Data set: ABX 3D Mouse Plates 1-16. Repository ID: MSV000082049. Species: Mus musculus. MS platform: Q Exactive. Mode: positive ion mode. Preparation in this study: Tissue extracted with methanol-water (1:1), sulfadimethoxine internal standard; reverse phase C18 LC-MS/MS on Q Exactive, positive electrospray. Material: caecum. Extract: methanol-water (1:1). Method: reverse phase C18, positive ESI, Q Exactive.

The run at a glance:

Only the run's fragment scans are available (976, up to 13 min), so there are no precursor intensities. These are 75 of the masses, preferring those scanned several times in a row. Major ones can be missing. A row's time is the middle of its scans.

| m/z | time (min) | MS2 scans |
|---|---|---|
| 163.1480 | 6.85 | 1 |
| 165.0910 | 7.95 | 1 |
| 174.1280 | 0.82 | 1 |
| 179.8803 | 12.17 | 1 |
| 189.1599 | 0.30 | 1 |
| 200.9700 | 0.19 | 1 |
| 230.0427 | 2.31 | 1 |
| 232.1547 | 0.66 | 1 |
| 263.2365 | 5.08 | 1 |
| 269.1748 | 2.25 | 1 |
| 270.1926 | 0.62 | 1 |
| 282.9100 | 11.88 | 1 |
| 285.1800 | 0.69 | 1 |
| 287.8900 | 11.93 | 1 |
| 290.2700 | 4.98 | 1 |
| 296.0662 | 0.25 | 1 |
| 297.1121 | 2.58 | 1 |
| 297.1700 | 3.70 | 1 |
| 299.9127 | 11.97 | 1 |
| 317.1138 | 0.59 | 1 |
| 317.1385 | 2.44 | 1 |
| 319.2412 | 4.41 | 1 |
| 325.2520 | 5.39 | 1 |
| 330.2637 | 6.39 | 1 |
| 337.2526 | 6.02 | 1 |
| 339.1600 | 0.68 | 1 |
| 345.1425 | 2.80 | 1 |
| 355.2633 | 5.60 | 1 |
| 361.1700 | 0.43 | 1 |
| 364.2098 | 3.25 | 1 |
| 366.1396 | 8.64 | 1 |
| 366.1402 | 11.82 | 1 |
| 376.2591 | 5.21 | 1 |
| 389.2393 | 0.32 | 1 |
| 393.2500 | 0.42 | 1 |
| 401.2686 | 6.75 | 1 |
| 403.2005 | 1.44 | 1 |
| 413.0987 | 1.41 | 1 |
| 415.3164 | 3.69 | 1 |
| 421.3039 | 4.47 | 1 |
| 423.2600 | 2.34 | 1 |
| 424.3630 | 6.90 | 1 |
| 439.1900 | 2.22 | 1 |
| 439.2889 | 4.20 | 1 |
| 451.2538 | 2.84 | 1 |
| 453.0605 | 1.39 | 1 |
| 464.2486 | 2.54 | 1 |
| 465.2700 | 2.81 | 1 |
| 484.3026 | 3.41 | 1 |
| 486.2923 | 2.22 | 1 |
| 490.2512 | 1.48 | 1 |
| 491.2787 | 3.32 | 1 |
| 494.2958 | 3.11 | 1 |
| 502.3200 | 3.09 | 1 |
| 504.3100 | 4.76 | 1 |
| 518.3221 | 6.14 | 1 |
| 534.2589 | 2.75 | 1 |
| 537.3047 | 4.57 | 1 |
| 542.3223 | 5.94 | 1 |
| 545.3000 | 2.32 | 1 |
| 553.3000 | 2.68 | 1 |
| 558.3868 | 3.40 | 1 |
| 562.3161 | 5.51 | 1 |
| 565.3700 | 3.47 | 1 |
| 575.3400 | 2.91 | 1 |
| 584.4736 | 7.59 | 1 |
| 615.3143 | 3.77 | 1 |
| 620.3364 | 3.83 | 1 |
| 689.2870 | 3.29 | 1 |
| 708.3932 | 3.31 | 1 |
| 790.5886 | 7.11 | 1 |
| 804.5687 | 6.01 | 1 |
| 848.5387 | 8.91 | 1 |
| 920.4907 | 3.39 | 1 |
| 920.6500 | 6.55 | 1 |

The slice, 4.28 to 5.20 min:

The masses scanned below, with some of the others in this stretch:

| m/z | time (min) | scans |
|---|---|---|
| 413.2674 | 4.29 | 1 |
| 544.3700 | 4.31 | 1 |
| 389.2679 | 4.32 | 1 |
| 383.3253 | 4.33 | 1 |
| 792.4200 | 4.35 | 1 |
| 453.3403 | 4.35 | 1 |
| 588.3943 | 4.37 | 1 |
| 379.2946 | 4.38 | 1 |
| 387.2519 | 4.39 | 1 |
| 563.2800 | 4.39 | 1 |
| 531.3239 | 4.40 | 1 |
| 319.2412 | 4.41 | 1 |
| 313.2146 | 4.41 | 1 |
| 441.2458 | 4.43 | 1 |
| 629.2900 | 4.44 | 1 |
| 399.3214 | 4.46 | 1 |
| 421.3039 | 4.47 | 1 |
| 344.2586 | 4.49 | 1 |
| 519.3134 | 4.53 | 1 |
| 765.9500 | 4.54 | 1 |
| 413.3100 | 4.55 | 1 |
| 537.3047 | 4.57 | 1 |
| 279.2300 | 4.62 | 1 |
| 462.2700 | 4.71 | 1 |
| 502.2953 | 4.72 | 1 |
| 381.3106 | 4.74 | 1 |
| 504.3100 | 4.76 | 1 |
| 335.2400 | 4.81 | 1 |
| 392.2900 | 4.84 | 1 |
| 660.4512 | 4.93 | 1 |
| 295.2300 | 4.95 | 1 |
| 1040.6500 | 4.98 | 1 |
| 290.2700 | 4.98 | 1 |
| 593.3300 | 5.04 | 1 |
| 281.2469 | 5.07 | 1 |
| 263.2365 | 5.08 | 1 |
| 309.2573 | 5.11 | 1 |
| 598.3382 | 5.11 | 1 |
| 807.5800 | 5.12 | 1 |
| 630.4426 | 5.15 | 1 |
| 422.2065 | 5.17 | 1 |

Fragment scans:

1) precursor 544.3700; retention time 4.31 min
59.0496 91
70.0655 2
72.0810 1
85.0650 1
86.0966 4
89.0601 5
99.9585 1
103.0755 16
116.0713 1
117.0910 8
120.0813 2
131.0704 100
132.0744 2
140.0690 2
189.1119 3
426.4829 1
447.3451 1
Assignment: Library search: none. No formula scored well. Fragments with one fitting formula: 89.0601 C4H9O2+, 59.0496 C3H7O+.

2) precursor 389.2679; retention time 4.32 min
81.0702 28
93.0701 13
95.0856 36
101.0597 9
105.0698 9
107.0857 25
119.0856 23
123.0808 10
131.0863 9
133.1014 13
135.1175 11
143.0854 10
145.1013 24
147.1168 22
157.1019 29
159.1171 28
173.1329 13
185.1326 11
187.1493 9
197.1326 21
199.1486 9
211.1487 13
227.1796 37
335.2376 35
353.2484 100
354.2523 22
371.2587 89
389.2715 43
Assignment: C24H37O4+; most likely C24H40O6 as [M+H-2H2O]+. No structure assigned.
Possible structures (probability): 11% 3beta,7alpha,12alpha-Trihydroxychol-5-en-24-oic Acid, CC(CCC(=O)O)C1CCC2C3C(O)C=C4CC(O)CCC4(C)C3CC(O)C12C as [M+H-H2O]+; 5% CC(CCC(=O)O)C1CCC2C3C(O)C(O)C4CC(O)CCC4(C)C3CC(O)C12C as [M+H-2H2O]+; 4% CC(CCC(=O)O)C1CCC2C3C(=O)C(O)C4CC(O)CCC4(C)C3CCC12C as [M+H-H2O]+; 80% other
Peak assignments: 389.2715 C24H37O4+ precursor; 371.2587 C24H35O3+ loss of H2O; 353.2484 C24H33O2+ loss of 2 H2O; 335.2376 C24H31O+ loss of 3 H2O; 227.1796 C17H23+ loss of C7H14O4; 211.1487 C16H19+ loss of C8H18O4; 199.1486 C15H19+ loss of C9H18O4; 197.1326 C15H17+ loss of C9H20O4; 187.1493 C14H19+; 185.1326 C14H17+; 173.1329 C13H17+; 159.1171 C12H15+; 157.1019 C12H13+; 147.1168 C11H15+; 145.1013 C11H13+; 143.0854 C11H11+; 135.1175 C10H15+; 133.1014 C10H13+; 131.0863 C10H11+; 123.0808 C8H11O+; 119.0856 C9H11+; 107.0857 C8H11+; 105.0698 C8H9+; 101.0597 C5H9O2+; 95.0856 C7H11+; 93.0701 C7H9+; 81.0702 C6H9+

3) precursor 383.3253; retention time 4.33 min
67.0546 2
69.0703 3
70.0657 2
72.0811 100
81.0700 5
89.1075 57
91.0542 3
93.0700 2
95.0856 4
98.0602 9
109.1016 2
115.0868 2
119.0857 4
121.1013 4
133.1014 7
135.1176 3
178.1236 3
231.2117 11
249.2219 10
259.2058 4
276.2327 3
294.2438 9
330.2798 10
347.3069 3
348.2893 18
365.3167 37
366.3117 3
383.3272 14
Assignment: Tentatively the lipid FA 18:2;O2 amide of putrescine (C22H42N2O3, [M+H]+).
Peak assignments: 383.3272 C22H43N2O3+ precursor; 365.3167 C22H41N2O2+ loss of H2O; 348.2893 C22H38NO2+ loss of H2O + NH3; 330.2798 C22H36NO+ loss of 2 H2O + NH3; 294.2438 C18H32NO2+ loss of C4H11NO; 249.2219 C17H29O+ loss of C5H14N2O2; 133.1014 C10H13+; 121.1013 C9H13+; 119.0857 C9H11+; 98.0602 C5H8NO+; 95.0856 C7H11+; 89.1075 C4H13N2+; 81.0700 C6H9+; 72.0811 C4H10N+

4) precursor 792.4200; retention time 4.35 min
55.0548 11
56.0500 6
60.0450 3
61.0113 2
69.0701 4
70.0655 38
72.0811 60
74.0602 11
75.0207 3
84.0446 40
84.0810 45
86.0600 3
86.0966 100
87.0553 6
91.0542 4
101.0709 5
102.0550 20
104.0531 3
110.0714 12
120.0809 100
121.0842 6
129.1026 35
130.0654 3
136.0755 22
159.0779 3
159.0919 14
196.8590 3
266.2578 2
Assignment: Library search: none. No formula scored well. Fragments with one fitting formula: 159.0919 C10H11N2+, 129.1026 C6H13N2O+, 120.0809 C8H10N+, 102.0550 C4H8NO2+, 101.0709 C4H9N2O+, 87.0553 C3H7N2O+, 86.0966 C5H12N+, 84.0810 C5H10N+, 84.0446 C4H6NO+, 74.0602 C3H8NO+, 72.0811 C4H10N+, 70.0655 C4H8N+, 56.0500 C3H6N+, 55.0548 C4H7+. Often a marker: 120.0809 (phenylalanine immonium), 86.0966 (leucine or isoleucine immonium), 84.0810 (lysine or pipecolate immonium); isomers are possible.

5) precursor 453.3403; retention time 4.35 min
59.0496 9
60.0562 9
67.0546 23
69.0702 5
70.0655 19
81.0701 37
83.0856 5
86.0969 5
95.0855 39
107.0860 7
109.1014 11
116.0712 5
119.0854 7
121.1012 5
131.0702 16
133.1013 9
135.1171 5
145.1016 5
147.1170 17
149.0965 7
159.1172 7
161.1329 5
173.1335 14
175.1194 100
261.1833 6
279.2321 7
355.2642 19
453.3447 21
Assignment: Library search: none. No formula scored well. Fragments with one fitting formula: 173.1335 C13H17+, 161.1329 C12H17+, 159.1172 C12H15+, 149.0965 C10H13O+, 147.1170 C11H15+, 145.1016 C11H13+, 133.1013 C10H13+, 121.1012 C9H13+, 119.0854 C9H11+, 109.1014 C8H13+, 107.0860 C8H11+, 95.0855 C7H11+, 86.0969 C5H12N+, 83.0856 C6H11+, 81.0701 C6H9+, 70.0655 C4H8N+, 67.0546 C5H7+, 59.0496 C3H7O+. Often a marker: 70.0655 (proline immonium); isomers are possible.

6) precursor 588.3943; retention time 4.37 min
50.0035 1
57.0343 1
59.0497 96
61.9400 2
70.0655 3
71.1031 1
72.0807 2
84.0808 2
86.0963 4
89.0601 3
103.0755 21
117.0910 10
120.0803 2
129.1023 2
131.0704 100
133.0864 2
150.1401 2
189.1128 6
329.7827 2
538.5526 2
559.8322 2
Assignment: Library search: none. Ranked ion formulas (unconfirmed): C27H58NO12+ 0.34. Fragments with one fitting formula: 59.0497 C3H7O+.

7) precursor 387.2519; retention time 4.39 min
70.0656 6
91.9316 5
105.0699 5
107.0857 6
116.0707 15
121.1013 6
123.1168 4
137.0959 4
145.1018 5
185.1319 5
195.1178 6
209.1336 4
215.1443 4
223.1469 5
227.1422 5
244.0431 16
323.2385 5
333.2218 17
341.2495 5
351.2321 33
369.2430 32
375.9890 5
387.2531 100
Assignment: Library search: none. No formula scored well. Neutral losses: H2O to 369.2430, 2 H2O to 351.2321, 3 H2O to 333.2218. Fragments with one fitting formula: 145.1018 C11H13+, 123.1168 C9H15+, 121.1013 C9H13+, 116.0707 C5H10NO2+, 107.0857 C8H11+, 105.0699 C8H9+, 70.0656 C4H8N+. Often a marker: 70.0656 (proline immonium); isomers are possible.

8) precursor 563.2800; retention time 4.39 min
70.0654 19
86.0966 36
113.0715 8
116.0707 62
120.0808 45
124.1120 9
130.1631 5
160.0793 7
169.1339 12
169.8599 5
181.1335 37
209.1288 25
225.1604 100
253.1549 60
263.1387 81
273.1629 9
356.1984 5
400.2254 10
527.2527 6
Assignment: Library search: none. Ranked ion formulas (unconfirmed): C25H43N2O12+ 0.28. Fragments with one fitting formula: 124.1120 C8H14N+, 120.0808 C8H10N+, 116.0707 C5H10NO2+, 113.0715 C5H9N2O+, 86.0966 C5H12N+, 70.0654 C4H8N+. Often a marker: 120.0808 (phenylalanine immonium), 86.0966 (leucine or isoleucine immonium), 70.0654 (proline immonium); isomers are possible.

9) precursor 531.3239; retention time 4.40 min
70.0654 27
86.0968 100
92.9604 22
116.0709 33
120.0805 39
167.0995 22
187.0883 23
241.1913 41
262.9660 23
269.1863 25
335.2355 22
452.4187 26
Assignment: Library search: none. No formula scored well. Fragments with one fitting formula: 120.0805 C8H10N+, 116.0709 C5H10NO2+, 86.0968 C5H12N+, 70.0654 C4H8N+. Often a marker: 120.0805 (phenylalanine immonium), 86.0968 (leucine or isoleucine immonium), 70.0654 (proline immonium); isomers are possible.

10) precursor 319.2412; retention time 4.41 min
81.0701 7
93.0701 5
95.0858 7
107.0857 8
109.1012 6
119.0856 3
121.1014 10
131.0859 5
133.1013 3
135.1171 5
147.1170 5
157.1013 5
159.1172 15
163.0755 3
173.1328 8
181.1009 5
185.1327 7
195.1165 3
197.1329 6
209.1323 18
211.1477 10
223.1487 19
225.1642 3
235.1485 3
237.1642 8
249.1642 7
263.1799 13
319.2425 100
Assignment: Ion formula probably C24H31+. This scan alone may not settle the call.
Peak assignments: 319.2425 C24H31+ precursor; 263.1799 C20H23+ loss of C4H8; 249.1642 C19H21+ loss of C5H10; 237.1642 C18H21+ loss of C6H10; 235.1485 C18H19+ loss of C6H12; 225.1642 C17H21+ loss of C7H10; 223.1487 C17H19+ loss of C7H12; 211.1477 C16H19+ loss of C8H12; 209.1323 C16H17+ loss of C8H14; 197.1329 C15H17+ loss of C9H14; 195.1165 C15H15+ loss of C9H16; 185.1327 C14H17+ loss of C10H14; 181.1009 C14H13+ loss of C10H18; 173.1328 C13H17+ loss of C11H14; 159.1172 C12H15+ loss of C12H16; 157.1013 C12H13+ loss of C12H18; 147.1170 C11H15+ loss of C13H16; 135.1171 C10H15+ loss of C14H16; 133.1013 C10H13+ loss of C14H18; 131.0859 C10H11+ loss of C14H20; 121.1014 C9H13+ loss of C15H18; 119.0856 C9H11+; 109.1012 C8H13+; 107.0857 C8H11+; 95.0858 C7H11+; 93.0701 C7H9+; 81.0701 C6H9+

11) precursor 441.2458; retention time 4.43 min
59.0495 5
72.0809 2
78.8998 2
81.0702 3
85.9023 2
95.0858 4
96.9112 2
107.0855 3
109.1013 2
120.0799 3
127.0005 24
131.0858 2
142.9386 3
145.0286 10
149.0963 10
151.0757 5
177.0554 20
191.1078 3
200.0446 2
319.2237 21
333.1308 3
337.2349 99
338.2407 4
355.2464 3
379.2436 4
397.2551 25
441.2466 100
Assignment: C21H38NaO8+; most likely C21H38O8 as [M+Na]+. No structure assigned.
Peak assignments: 441.2466 C21H38NaO8+ precursor; 397.2551 C20H38NaO6+ loss of CO2; 337.2349 C18H34NaO4+ loss of C3H4O4; 319.2237 C18H32NaO3+ loss of C3H6O5; 177.0554 C10H9O3+; 151.0757 C9H11O2+; 149.0963 C10H13O+; 145.0286 C9H5O2+; 127.0005 C3H4NaO4+; 95.0858 C7H11+; 59.0495 C3H7O+

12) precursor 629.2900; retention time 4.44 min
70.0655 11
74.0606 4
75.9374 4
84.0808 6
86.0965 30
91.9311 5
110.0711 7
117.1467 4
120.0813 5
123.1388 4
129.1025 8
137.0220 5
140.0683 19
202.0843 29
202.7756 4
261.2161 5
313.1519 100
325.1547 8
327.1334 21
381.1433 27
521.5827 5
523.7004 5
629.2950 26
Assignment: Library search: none. No formula scored well. Fragments with one fitting formula: 129.1025 C6H13N2O+, 110.0711 C5H8N3+, 86.0965 C5H12N+, 84.0808 C5H10N+, 70.0655 C4H8N+. Often a marker: 86.0965 (leucine or isoleucine immonium); isomers are possible.

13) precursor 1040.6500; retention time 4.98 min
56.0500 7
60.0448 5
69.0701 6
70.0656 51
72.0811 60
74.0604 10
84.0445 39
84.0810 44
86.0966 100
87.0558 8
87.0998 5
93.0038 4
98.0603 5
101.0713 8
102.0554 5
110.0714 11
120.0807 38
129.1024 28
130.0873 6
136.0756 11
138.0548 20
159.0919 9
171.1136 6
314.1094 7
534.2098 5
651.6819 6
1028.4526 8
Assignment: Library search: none. No formula scored well. Fragments with one fitting formula: 159.0919 C10H11N2+, 130.0873 C6H12NO2+, 120.0807 C8H10N+, 101.0713 C4H9N2O+, 98.0603 C5H8NO+, 87.0558 C3H7N2O+, 86.0966 C5H12N+, 84.0810 C5H10N+, 84.0445 C4H6NO+, 74.0604 C3H8NO+, 72.0811 C4H10N+, 70.0656 C4H8N+, 69.0701 C5H9+, 56.0500 C3H6N+. Often a marker: 120.0807 (phenylalanine immonium), 86.0966 (leucine or isoleucine immonium), 84.0810 (lysine or pipecolate immonium); isomers are possible.

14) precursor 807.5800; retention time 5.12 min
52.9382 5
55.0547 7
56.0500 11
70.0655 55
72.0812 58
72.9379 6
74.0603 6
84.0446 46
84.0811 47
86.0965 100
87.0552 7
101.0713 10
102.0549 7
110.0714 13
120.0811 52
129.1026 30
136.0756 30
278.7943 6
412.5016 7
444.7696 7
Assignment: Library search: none. No formula scored well. Fragments with one fitting formula: 129.1026 C6H13N2O+, 120.0811 C8H10N+, 102.0549 C4H8NO2+, 101.0713 C4H9N2O+, 87.0552 C3H7N2O+, 86.0965 C5H12N+, 84.0811 C5H10N+, 84.0446 C4H6NO+, 74.0603 C3H8NO+, 72.0812 C4H10N+, 70.0655 C4H8N+, 56.0500 C3H6N+, 55.0547 C4H7+. Often a marker: 120.0811 (phenylalanine immonium), 86.0965 (leucine or isoleucine immonium), 84.0811 (lysine or pipecolate immonium); isomers are possible.

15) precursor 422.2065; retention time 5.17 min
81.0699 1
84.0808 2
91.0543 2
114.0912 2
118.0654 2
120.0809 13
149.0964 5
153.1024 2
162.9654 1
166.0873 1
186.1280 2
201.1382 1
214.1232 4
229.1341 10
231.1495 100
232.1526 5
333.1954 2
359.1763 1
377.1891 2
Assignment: Ion formula probably C24H28N3O4+.
Peak assignments: 231.1495 C14H19N2O+ loss of C10H9NO3; 229.1341 C14H17N2O+ loss of C10H11NO3; 214.1232 C14H16NO+; 149.0964 C10H13O+; 120.0809 C8H10N+

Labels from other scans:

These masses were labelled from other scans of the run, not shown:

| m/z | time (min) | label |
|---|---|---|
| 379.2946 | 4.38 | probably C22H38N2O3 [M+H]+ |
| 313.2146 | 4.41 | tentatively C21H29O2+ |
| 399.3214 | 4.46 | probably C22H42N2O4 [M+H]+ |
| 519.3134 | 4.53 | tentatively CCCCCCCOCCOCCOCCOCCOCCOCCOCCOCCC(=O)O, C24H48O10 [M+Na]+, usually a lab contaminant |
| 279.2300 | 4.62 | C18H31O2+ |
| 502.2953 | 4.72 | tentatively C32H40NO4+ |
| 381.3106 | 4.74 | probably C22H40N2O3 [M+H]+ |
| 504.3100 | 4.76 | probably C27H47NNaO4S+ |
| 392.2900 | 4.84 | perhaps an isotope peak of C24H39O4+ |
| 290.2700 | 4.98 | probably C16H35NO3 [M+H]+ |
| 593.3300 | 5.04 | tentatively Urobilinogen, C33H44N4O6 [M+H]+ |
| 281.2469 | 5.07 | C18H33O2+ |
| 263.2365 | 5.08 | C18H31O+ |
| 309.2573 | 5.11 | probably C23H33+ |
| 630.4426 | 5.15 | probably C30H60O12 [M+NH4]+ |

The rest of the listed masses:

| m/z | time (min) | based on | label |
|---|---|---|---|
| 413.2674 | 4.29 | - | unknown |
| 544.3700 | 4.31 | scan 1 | unknown |
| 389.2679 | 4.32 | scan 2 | probably C24H40O6 [M+H-2H2O]+ |
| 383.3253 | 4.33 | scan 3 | tentatively FA 18:2;O2 amide of putrescine, C22H42N2O3 [M+H]+ |
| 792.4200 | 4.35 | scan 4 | unknown |
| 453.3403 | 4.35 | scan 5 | unknown |
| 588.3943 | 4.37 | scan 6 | unknown |
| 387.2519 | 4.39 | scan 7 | unknown |
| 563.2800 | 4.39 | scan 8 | unknown |
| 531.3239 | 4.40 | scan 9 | unknown |
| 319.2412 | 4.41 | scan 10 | tentatively C24H31+ |
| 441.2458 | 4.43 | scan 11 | probably C21H38O8 [M+Na]+ |
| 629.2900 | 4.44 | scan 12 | unknown |
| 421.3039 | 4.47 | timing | probably [M+Na]+ of the molecule that gives 399.3214 (C22H42N2O4) |
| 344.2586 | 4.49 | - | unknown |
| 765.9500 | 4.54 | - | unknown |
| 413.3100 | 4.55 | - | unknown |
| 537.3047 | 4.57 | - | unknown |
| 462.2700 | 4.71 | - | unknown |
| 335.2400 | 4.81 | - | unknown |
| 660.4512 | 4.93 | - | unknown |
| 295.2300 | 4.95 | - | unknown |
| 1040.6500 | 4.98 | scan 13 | unknown |
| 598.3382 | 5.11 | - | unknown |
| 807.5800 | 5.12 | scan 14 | unknown |
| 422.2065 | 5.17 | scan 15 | tentatively C24H28N3O4+ |

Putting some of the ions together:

- At 4.46 min, 2 masses probably come from one molecule, C22H42N2O4: 399.3214 [M+H]+ and 421.3039 [M+Na]+.